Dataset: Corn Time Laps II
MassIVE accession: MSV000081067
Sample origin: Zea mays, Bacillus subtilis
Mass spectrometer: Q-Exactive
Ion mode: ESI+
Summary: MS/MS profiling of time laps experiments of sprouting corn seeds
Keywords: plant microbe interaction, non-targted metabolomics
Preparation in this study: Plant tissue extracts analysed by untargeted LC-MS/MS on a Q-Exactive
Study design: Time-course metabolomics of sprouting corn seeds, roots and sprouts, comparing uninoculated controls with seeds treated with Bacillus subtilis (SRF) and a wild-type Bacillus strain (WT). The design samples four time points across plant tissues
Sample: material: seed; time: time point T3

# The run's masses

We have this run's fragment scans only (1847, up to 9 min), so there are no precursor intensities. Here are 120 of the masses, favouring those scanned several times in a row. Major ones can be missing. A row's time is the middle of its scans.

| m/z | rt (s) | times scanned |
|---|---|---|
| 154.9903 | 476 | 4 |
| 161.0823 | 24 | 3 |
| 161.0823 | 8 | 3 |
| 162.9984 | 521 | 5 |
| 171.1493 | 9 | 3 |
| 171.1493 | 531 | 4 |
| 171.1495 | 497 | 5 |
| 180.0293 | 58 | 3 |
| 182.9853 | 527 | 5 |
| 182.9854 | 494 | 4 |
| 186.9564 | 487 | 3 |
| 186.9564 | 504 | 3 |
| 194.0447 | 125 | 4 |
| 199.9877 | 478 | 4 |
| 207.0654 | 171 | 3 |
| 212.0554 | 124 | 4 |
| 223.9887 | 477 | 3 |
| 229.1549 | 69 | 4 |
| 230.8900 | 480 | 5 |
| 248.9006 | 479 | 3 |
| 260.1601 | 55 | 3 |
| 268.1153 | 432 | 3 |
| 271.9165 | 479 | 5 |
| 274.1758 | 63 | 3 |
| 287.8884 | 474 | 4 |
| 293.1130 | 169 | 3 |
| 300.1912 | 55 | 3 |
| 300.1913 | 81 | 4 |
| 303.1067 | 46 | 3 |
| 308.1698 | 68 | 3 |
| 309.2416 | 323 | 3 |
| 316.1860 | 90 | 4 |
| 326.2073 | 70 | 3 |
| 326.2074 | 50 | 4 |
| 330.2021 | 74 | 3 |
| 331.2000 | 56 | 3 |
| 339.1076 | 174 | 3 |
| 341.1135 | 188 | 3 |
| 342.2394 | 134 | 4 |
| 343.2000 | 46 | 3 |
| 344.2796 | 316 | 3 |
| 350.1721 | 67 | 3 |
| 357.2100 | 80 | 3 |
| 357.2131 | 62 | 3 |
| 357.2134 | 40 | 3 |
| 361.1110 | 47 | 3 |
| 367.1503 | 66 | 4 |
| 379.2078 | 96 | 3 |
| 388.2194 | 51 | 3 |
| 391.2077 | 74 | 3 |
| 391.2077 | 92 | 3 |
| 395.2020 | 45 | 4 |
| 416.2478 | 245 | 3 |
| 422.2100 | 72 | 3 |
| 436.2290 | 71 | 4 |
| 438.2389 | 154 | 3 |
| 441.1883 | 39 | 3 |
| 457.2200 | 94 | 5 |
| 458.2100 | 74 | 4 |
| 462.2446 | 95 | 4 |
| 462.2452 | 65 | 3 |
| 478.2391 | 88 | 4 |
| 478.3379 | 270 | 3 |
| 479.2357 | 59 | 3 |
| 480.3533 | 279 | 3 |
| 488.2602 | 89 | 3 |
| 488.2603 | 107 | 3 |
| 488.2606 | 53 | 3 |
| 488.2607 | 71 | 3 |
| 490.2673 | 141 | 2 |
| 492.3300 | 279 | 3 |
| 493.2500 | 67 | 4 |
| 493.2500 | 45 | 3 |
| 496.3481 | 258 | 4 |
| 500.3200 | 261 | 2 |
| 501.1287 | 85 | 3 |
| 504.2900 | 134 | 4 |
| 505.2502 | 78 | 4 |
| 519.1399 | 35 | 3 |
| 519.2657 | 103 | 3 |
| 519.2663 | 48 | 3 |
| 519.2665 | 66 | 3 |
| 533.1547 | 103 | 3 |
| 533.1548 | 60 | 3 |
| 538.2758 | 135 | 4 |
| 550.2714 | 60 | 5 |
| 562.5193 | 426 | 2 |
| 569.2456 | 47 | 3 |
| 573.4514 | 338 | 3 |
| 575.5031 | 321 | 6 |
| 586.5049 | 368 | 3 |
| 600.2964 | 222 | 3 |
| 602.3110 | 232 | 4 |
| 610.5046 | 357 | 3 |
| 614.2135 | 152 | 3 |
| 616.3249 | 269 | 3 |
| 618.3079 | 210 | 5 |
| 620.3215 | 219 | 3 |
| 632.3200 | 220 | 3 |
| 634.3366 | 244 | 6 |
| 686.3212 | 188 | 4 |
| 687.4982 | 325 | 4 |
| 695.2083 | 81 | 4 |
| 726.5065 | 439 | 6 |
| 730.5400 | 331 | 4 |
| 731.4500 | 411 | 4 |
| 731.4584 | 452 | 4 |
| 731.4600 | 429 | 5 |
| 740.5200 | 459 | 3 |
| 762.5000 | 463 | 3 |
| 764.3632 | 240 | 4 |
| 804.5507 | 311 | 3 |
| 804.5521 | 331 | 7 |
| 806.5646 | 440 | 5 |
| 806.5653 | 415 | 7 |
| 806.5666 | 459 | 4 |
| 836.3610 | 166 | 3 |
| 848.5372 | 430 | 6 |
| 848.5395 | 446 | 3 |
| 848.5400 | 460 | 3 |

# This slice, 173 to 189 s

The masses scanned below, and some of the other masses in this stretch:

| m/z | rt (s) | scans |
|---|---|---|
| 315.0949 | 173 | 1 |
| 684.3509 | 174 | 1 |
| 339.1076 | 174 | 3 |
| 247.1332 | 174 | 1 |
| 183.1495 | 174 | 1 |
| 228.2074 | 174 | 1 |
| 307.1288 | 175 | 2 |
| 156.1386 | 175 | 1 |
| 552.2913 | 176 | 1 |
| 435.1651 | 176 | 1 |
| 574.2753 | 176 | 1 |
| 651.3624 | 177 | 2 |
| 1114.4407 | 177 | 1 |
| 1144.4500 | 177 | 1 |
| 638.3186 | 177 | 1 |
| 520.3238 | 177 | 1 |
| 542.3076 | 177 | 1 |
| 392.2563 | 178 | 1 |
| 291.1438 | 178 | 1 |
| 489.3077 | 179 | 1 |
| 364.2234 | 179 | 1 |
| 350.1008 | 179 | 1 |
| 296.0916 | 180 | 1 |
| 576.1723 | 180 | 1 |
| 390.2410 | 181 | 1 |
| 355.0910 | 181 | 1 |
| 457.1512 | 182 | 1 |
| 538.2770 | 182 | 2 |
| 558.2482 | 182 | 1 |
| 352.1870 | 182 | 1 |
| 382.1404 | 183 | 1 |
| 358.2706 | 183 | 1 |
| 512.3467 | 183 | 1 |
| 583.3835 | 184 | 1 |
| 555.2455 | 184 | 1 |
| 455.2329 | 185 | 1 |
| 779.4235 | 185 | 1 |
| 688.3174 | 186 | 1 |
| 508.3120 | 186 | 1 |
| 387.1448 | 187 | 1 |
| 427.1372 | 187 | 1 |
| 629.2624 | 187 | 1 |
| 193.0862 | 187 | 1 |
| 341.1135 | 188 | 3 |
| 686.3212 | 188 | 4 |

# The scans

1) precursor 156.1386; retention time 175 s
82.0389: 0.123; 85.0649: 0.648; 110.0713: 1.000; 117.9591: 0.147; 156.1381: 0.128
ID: Ion formula probably C9H18NO+.

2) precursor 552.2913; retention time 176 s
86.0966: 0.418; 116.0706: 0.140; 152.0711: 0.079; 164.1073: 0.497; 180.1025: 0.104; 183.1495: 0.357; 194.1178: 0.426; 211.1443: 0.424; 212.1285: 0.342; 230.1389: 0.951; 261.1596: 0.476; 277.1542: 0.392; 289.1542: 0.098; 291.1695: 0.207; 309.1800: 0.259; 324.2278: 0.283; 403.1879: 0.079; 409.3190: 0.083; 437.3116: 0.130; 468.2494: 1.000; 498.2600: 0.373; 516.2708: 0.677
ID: Ion formula probably C27H42N3O9+. Estimated probability 0.52.
Assigned peaks: m/z 516.2708 C27H38N3O7+ loss of 2 H2O | m/z 498.2600 C27H36N3O6+ loss of 3 H2O | m/z 468.2494 C26H34N3O5+ | m/z 403.1879 C21H27N2O6+ | m/z 324.2278 C17H30N3O3+ | m/z 309.1800 C16H25N2O4+ | m/z 291.1695 C16H23N2O3+ | m/z 289.1542 C16H21N2O3+ | m/z 277.1542 C15H21N2O3+ | m/z 261.1596 C15H21N2O2+ | m/z 230.1389 C11H20NO4+ | m/z 212.1285 C11H18NO3+ | m/z 211.1443 C11H19N2O2+ | m/z 194.1178 C11H16NO2+ | m/z 183.1495 C10H19N2O+ | m/z 180.1025 C10H14NO2+ | m/z 164.1073 C10H14NO+ | m/z 152.0711 C8H10NO2+ | m/z 116.0706 C5H10NO2+ | m/z 86.0966 C5H12N+

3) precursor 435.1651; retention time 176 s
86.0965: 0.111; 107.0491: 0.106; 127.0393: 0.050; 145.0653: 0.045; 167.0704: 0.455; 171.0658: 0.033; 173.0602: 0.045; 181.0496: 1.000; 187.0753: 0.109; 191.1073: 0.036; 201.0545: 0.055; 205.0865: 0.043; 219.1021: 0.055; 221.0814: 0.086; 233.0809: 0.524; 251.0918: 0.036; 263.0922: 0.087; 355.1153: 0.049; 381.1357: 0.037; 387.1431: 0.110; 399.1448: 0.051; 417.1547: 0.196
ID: Ranked ion formulas (unconfirmed): C23H23N4O5+ 0.19. Neutral losses: H2O to 417.1547. By mass alone: 127.0393 C6H7O3+, 86.0965 C5H12N+.

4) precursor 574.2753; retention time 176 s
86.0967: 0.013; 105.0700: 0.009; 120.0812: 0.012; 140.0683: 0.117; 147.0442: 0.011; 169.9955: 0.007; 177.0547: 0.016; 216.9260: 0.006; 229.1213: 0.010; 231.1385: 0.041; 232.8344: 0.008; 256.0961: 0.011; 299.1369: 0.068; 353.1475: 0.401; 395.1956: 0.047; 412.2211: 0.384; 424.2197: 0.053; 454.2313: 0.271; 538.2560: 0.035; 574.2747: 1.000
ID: Ranked ion formulas (unconfirmed): C25H46NNaO10P+ 0.11. Neutral losses: C6H10O5 to 412.2211.

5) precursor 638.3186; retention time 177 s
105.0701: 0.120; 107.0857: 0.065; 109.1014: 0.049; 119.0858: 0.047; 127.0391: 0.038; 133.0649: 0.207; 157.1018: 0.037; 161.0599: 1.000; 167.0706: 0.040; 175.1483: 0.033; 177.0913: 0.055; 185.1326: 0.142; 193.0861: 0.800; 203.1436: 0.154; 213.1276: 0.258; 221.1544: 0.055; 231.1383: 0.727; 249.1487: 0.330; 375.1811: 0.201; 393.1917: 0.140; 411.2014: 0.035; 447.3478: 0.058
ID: Ranked ion formulas (unconfirmed): C32H48NO12+ 0.27. By mass alone: 107.0857 C8H11+, 105.0701 C8H9+.

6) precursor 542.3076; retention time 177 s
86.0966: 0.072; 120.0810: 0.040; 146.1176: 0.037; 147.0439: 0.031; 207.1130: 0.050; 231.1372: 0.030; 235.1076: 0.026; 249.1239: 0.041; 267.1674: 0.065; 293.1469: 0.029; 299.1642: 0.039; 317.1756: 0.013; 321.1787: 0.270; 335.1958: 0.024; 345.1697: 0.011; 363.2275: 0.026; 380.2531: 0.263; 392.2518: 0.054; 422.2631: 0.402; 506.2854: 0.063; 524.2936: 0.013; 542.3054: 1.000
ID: Composition C24H45N3NaO9+; not identified further. Estimated probability 0.95.
Assigned peaks: m/z 542.3054 C24H45N3NaO9+ (precursor) | m/z 392.2518 C19H35N3NaO4+ | m/z 380.2531 C18H35N3NaO4+ | m/z 335.1958 C16H28N2NaO4+ | m/z 321.1787 C15H26N2NaO4+ | m/z 293.1469 C13H22N2NaO4+ | m/z 267.1674 C12H24N2NaO3+ | m/z 235.1076 C12H15N2O3+ | m/z 231.1372 C15H19O2+ | m/z 207.1130 C11H15N2O2+ | m/z 147.0439 C9H7O2+ | m/z 146.1176 C7H16NO2+ | m/z 120.0810 C8H10N+ | m/z 86.0966 C5H12N+

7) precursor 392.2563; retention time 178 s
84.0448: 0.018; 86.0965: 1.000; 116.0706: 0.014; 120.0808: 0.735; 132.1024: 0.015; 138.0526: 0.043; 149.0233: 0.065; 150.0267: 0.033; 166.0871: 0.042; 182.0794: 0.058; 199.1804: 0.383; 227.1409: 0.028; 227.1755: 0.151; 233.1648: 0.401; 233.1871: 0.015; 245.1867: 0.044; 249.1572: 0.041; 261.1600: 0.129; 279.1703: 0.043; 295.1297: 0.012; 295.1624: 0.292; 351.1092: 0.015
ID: Likely formula C21H33N3O4 ([M+H]+, ion C21H34N3O4+). Estimated probability 0.96.
Chance of each structure for C21H33N3O4 [M+H]+: 0.14 Leu-Leu-Phe, CC(C)CC(N)C(=O)NC(CC(C)C)C(=O)NC(Cc1ccccc1)C(=O)O | 0.05 Ile-Leu-Phe, CCC(C)C(N)C(=O)NC(CC(C)C)C(=O)NC(Cc1ccccc1)C(=O)O | 0.04 Ile-Ile-Phe, CCC(C)C(N)C(=O)NC(C(=O)NC(Cc1ccccc1)C(=O)O)C(C)CC | 0.03 Leu-Ile-Phe, CCC(C)C(NC(=O)C(N)CC(C)C)C(=O)NC(Cc1ccccc1)C(=O)O | 0.74 something else
Assigned peaks: m/z 279.1703 C15H23N2O3+ | m/z 261.1600 C15H21N2O2+ | m/z 245.1867 C12H25N2O3+ | m/z 233.1648 C14H21N2O+ | m/z 227.1755 C12H23N2O2+ | m/z 199.1804 C11H23N2O+ | m/z 166.0871 C9H12NO2+ | m/z 149.0233 C8H5O3+ | m/z 120.0808 C8H10N+ | m/z 86.0965 C5H12N+

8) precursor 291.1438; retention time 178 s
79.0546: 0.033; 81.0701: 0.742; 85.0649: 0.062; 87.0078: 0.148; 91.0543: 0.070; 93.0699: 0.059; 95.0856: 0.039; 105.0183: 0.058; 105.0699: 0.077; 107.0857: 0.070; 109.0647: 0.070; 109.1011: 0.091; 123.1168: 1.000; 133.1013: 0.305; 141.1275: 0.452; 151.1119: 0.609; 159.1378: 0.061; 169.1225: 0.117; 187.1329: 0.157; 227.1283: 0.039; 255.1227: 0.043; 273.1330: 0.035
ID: Likely formula C13H22O7 ([M+H]+, ion C13H23O7+). Estimated probability 0.99.
Assigned peaks: m/z 255.1227 C13H19O5+ loss of 2 H2O | m/z 187.1329 C10H19O3+ | m/z 169.1225 C10H17O2+ | m/z 159.1378 C9H19O2+ | m/z 151.1119 C10H15O+ | m/z 141.1275 C9H17O+ | m/z 133.1013 C10H13+ | m/z 123.1168 C9H15+ | m/z 109.1011 C8H13+ | m/z 109.0647 C7H9O+ | m/z 107.0857 C8H11+ | m/z 105.0699 C8H9+ | m/z 105.0183 C3H5O4+ | m/z 93.0699 C7H9+ | m/z 91.0543 C7H7+ | m/z 87.0078 C3H3O3+ | m/z 85.0649 C5H9O+ | m/z 81.0701 C6H9+

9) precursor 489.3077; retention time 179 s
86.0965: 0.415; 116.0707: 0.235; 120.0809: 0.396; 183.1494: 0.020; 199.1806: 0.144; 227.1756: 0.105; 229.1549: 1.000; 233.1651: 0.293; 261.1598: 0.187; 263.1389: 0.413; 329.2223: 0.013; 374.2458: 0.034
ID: Likely formula C26H40N4O5 ([M+H]+, ion C26H41N4O5+). Estimated probability 0.94.
Chance of each structure for C26H40N4O5 [M+H]+: 0.09 CCC(C)C(N)C(=O)NC(Cc1ccccc1)C(=O)NC(C(=O)N1CCCC1C(=O)O)C(C)CC (in silico) | 0.03 CCC(C)C(N)C(=O)NC(Cc1ccccc1)C(=O)NC(CC(C)C)C(=O)N1CCCC1C(=O)O (in silico) | 0.03 CCC(C)C(NC(=O)C(Cc1ccccc1)NC(=O)C(N)CC(C)C)C(=O)N1CCCC1C(=O)O (in silico) | 0.85 something else
Assigned peaks: m/z 263.1389 C14H19N2O3+ | m/z 261.1598 C15H21N2O2+ | m/z 233.1651 C14H21N2O+ | m/z 229.1549 C11H21N2O3+ | m/z 227.1756 C12H23N2O2+ | m/z 199.1806 C11H23N2O+ | m/z 120.0809 C8H10N+ | m/z 116.0707 C5H10NO2+ | m/z 86.0965 C5H12N+

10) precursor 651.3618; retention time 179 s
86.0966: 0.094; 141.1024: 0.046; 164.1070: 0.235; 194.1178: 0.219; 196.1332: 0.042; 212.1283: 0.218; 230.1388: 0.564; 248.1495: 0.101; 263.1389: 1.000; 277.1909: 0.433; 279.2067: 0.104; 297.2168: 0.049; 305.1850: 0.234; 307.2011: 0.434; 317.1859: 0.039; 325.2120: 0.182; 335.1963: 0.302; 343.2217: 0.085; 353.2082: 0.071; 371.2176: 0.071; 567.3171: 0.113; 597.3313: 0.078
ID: Ion formula probably C32H51N4O10+. A better scan would help confirm this. Estimated probability 0.75.
Assigned peaks: m/z 597.3313 C32H45N4O7+ loss of 3 H2O | m/z 371.2176 C18H31N2O6+ | m/z 353.2082 C18H29N2O5+ | m/z 343.2217 C17H31N2O5+ | m/z 335.1963 C18H27N2O4+ | m/z 325.2120 C17H29N2O4+ | m/z 307.2011 C17H27N2O3+ | m/z 305.1850 C17H25N2O3+ | m/z 297.2168 C16H29N2O3+ | m/z 279.2067 C16H27N2O2+ | m/z 277.1909 C16H25N2O2+ | m/z 263.1389 C14H19N2O3+ | m/z 248.1495 C11H22NO5+ | m/z 230.1388 C11H20NO4+ | m/z 212.1283 C11H18NO3+ | m/z 196.1332 C11H18NO2+ | m/z 194.1178 C11H16NO2+ | m/z 164.1070 C10H14NO+ | m/z 141.1024 C7H13N2O+ | m/z 86.0966 C5H12N+

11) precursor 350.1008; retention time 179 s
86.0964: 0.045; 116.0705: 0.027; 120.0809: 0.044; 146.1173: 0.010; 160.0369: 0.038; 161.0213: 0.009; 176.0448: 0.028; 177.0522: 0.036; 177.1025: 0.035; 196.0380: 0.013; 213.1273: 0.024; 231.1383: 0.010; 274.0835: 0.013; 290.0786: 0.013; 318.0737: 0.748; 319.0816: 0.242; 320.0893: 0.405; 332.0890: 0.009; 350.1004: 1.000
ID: Ranked ion formulas (unconfirmed): C16H20N3O2S2+ 0.08. Neutral losses: CH2O to 320.0893, CH4O to 318.0737. By mass alone: 120.0809 C8H10N+, 86.0964 C5H12N+.

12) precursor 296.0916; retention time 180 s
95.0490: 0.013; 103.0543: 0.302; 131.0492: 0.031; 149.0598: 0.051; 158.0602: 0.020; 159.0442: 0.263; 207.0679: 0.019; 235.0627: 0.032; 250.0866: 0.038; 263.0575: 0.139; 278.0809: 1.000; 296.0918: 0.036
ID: Likely formula C17H13NO4 ([M+H]+, ion C17H14NO4+). Estimated probability 0.96.
Assigned peaks: m/z 296.0918 C17H14NO4+ (precursor) | m/z 278.0809 C17H12NO3+ loss of H2O | m/z 263.0575 C16H9NO3+• | m/z 159.0442 C10H7O2+ | m/z 149.0598 C9H9O2+ | m/z 103.0543 C8H7+

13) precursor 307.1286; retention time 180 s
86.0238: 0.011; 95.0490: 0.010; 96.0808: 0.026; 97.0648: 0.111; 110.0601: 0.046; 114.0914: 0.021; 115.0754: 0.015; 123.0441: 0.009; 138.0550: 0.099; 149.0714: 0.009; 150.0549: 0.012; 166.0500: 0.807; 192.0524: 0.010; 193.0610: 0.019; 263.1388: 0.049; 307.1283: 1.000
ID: Ranked ion formulas (unconfirmed): C15H19N2O5+ 0.89. If right, neutral C15H18N2O5, [M+H]+. Assuming C15H19N2O5+: assigned product ions: 263.1388 C14H19N2O3+, 166.0500 C8H8NO3+, 138.0550 C7H8NO2+, 110.0601 C6H8NO+, 97.0648 C6H9O+.

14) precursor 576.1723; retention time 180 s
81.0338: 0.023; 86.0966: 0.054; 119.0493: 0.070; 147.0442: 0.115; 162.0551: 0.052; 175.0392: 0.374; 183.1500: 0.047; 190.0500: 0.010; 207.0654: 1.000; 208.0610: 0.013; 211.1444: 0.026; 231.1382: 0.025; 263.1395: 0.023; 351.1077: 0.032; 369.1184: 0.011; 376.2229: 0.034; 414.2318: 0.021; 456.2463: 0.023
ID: Composition C27H30NO13+; not identified further. Estimated probability 0.98.
Assigned peaks: m/z 207.0654 C11H11O4+ | m/z 175.0392 C10H7O3+ | m/z 162.0551 C9H8NO2+ | m/z 147.0442 C9H7O2+ | m/z 119.0493 C8H7O+ | m/z 86.0966 C5H12N+

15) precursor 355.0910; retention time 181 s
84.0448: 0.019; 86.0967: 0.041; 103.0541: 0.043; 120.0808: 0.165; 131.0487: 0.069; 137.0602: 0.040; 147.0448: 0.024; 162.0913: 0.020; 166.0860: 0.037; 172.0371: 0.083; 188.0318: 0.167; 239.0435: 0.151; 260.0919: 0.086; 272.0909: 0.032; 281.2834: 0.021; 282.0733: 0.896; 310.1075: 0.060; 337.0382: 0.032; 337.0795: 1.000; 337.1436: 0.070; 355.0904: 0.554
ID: Ion formula probably C16H16N2NaO6+. Estimated probability 0.58.
Assigned peaks: m/z 355.0904 C16H16N2NaO6+ (precursor) | m/z 337.0795 C16H14N2NaO5+ loss of H2O | m/z 282.0733 C14H13NNaO4+ loss of C2H3NO2 | m/z 260.0919 C14H14NO4+ loss of C2H2NNaO2 | m/z 239.0435 C11H8N2NaO3+ | m/z 188.0318 C8H7NNaO3+ | m/z 172.0371 C8H7NNaO2+ | m/z 131.0487 C9H7O+ | m/z 120.0808 C8H10N+ | m/z 103.0541 C8H7+

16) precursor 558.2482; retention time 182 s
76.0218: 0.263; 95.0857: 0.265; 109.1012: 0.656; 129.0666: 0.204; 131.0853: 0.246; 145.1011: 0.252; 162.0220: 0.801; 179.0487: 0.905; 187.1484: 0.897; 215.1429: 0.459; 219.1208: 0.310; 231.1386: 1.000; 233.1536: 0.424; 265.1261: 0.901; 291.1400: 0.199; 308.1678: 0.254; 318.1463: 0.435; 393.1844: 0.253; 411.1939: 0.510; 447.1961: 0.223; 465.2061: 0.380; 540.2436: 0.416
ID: Likely formula C25H39N3O9S ([M+H]+, ion C25H40N3O9S+). Estimated probability 0.94.
Assigned peaks: m/z 465.2061 C23H33N2O6S+ loss of C2H7NO3 | m/z 447.1961 C23H31N2O5S+ | m/z 411.1939 C20H31N2O5S+ | m/z 393.1844 C20H29N2O4S+ | m/z 308.1678 C17H26NO2S+ | m/z 265.1261 C15H21O2S+ | m/z 233.1536 C15H21O2+ | m/z 231.1386 C15H19O2+ | m/z 219.1208 C14H19S+ | m/z 215.1429 C15H19O+ | m/z 187.1484 C14H19+ | m/z 162.0220 C5H8NO3S+ | m/z 145.1011 C11H13+ | m/z 131.0853 C10H11+ | m/z 129.0666 C5H9N2O2+ | m/z 109.1012 C8H13+ | m/z 95.0857 C7H11+ | m/z 76.0218 C2H6NS+

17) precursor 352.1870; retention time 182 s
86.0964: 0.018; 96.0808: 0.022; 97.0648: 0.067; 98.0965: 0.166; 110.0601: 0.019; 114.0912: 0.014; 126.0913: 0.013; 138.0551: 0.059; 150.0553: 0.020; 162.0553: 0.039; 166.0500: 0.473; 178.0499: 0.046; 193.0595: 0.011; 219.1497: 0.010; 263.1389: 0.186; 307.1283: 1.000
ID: Ranked ion formulas (unconfirmed): C17H26N3O5+ 0.84. If right, neutral C17H25N3O5, [M+H]+. Assuming C17H26N3O5+: fragments: 307.1283 C15H19N2O5+, 263.1389 C14H19N2O3+, 178.0499 C9H8NO3+, 166.0500 C8H8NO3+, 138.0551 C7H8NO2+, 98.0965 C6H12N+, 97.0648 C6H9O+. Neutral losses: C2H7N to 307.1283.

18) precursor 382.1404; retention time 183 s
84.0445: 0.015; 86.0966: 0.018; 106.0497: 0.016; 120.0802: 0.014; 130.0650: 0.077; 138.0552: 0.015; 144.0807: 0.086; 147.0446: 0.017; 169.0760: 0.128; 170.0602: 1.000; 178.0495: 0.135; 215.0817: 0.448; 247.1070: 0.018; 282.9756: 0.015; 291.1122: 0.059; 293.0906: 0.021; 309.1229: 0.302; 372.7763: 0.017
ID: Likely formula C20H19N3O5 ([M+H]+, ion C20H20N3O5+). Estimated probability 0.76.
Assigned peaks: m/z 309.1229 C18H17N2O3+ loss of C2H3NO2 | m/z 291.1122 C18H15N2O2+ loss of C2H5NO3 | m/z 215.0817 C12H11N2O2+ | m/z 178.0495 C9H8NO3+ | m/z 170.0602 C11H8NO+ | m/z 169.0760 C11H9N2+ | m/z 144.0807 C10H10N+ | m/z 130.0650 C9H8N+

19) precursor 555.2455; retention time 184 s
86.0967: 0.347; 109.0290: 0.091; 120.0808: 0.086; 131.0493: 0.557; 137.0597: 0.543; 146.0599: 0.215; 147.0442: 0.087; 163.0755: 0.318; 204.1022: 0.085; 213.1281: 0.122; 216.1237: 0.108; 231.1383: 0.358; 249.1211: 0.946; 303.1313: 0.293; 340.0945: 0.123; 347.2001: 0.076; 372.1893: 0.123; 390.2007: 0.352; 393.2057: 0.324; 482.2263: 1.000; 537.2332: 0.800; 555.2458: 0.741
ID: Ranked ion formulas (unconfirmed): C28H35N4O8+ 0.17. Neutral losses: H2O to 537.2332, C12H20O10 to 231.1383. By mass alone: 120.0808 C8H10N+, 109.0290 C6H5O2+, 86.0967 C5H12N+. Commonly read as 86.0967 (leucine or isoleucine immonium), though other structures fit.

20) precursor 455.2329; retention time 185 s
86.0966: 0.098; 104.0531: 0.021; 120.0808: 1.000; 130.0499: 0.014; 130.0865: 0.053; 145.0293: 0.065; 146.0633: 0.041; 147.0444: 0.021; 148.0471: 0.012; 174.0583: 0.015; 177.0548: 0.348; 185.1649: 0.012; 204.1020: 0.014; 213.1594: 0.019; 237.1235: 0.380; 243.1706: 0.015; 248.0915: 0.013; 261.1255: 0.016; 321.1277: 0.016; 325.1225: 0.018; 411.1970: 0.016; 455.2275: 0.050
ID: Ranked ion formulas (unconfirmed): C21H35N4O5S+ 0.10. By mass alone: 130.0865 C6H12NO2+, 120.0808 C8H10N+, 86.0966 C5H12N+. Commonly read as 120.0808 (phenylalanine immonium), though other structures fit.

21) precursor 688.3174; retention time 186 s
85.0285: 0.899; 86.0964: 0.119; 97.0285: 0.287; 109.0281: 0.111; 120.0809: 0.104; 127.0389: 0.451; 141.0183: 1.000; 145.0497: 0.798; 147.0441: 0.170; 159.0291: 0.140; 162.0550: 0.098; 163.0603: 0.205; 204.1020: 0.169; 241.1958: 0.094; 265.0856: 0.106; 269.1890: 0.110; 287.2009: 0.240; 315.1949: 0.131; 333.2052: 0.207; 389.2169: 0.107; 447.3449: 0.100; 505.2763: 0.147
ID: Likely formula C32H46O15 ([M+NH4]+, ion C32H50NO15+). Estimated probability 0.77.
Assigned peaks: m/z 447.3449 C28H47O4+ | m/z 389.2169 C19H33O8+ | m/z 333.2052 C20H29O4+ | m/z 315.1949 C20H27O3+ | m/z 287.2009 C19H27O2+ | m/z 269.1890 C19H25O+ | m/z 265.0856 C17H13O3+ | m/z 241.1958 C18H25+ | m/z 204.1020 C12H14NO2+ | m/z 163.0603 C6H11O5+ | m/z 162.0550 C9H8NO2+ | m/z 159.0291 C6H7O5+ | m/z 147.0441 C9H7O2+ | m/z 145.0497 C6H9O4+ | m/z 141.0183 C6H5O4+ | m/z 127.0389 C6H7O3+ | m/z 109.0281 C6H5O2+ | m/z 97.0285 C5H5O2+ | m/z 85.0285 C4H5O2+

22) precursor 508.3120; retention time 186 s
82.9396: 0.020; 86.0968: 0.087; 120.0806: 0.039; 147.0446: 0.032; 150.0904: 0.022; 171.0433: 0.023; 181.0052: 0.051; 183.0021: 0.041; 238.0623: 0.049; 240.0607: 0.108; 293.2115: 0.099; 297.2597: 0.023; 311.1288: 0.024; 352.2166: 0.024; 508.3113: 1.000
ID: By mass alone: 120.0806 C8H10N+, 86.0968 C5H12N+. Commonly read as 120.0806 (phenylalanine immonium), 86.0968 (leucine or isoleucine immonium), though other structures fit.

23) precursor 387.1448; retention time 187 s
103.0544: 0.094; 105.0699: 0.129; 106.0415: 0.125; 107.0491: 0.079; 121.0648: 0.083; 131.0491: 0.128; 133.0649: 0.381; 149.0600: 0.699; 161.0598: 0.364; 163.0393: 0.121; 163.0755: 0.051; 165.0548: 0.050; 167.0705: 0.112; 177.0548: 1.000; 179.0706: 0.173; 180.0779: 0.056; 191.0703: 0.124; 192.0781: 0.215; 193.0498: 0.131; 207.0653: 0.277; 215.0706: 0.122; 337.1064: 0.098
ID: Composition C21H23O7+; not identified further. Estimated probability 1.00.
Assigned peaks: m/z 337.1064 C20H17O5+ | m/z 215.0706 C13H11O3+ | m/z 207.0653 C11H11O4+ | m/z 193.0498 C10H9O4+ | m/z 192.0781 C11H12O3+• | m/z 191.0703 C11H11O3+ | m/z 179.0706 C10H11O3+ | m/z 177.0548 C10H9O3+ | m/z 167.0705 C9H11O3+ | m/z 165.0548 C9H9O3+ | m/z 163.0755 C10H11O2+ | m/z 163.0393 C9H7O3+ | m/z 161.0598 C10H9O2+ | m/z 149.0600 C9H9O2+ | m/z 133.0649 C9H9O+ | m/z 131.0491 C9H7O+ | m/z 121.0648 C8H9O+ | m/z 107.0491 C7H7O+ | m/z 106.0415 C7H6O+• | m/z 105.0699 C8H9+ | m/z 103.0544 C8H7+

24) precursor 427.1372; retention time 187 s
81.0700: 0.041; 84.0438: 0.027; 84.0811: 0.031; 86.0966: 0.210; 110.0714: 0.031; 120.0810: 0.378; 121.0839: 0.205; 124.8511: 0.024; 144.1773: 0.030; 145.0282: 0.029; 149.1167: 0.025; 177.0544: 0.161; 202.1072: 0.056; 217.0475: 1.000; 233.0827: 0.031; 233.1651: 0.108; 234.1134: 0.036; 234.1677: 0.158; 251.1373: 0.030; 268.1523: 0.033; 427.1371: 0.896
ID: By mass alone: 120.0810 C8H10N+, 86.0966 C5H12N+. Commonly read as 120.0810 (phenylalanine immonium), 86.0966 (leucine or isoleucine immonium), though other structures fit.

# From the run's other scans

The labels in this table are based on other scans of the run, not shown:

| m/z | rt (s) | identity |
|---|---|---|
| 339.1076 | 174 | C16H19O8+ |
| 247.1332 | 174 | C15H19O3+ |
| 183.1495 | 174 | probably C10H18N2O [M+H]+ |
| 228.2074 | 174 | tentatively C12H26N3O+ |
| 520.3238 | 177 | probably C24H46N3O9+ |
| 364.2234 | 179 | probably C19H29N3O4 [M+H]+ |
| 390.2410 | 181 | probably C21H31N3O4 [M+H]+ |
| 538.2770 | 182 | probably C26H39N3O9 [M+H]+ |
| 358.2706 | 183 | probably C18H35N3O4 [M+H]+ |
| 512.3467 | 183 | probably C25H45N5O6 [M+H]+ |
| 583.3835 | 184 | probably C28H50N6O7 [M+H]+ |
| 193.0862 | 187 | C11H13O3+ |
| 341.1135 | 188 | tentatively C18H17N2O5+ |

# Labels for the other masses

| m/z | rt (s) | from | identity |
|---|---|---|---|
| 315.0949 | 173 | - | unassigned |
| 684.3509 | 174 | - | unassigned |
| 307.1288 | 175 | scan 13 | unassigned |
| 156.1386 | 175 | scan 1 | tentatively C9H18NO+ |
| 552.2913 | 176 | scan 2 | tentatively C27H42N3O9+ |
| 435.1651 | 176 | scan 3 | unassigned |
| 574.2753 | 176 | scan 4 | unassigned |
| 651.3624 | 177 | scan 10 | tentatively C32H51N4O10+ |
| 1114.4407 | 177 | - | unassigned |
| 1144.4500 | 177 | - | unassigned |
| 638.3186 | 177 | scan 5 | unassigned |
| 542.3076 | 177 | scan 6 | C24H45N3NaO9+ |
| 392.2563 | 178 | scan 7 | probably C21H33N3O4 [M+H]+ |
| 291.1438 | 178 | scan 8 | probably C13H22O7 [M+H]+ |
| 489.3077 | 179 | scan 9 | probably C26H40N4O5 [M+H]+ |
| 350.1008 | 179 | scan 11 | unassigned |
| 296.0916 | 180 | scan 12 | probably C17H13NO4 [M+H]+ |
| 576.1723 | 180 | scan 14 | C27H30NO13+ |
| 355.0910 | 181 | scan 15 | tentatively C16H16N2NaO6+ |
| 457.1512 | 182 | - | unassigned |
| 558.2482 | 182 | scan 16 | probably C25H39N3O9S [M+H]+ |
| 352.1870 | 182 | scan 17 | unassigned |
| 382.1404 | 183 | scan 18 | probably C20H19N3O5 [M+H]+ |
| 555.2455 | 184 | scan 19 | unassigned |
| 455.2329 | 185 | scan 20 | unassigned |
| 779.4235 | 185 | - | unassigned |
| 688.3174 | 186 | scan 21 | probably C32H46O15 [M+NH4]+ |
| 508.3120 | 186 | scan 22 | unassigned |
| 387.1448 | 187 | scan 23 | C21H23O7+ |
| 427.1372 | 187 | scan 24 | unassigned |
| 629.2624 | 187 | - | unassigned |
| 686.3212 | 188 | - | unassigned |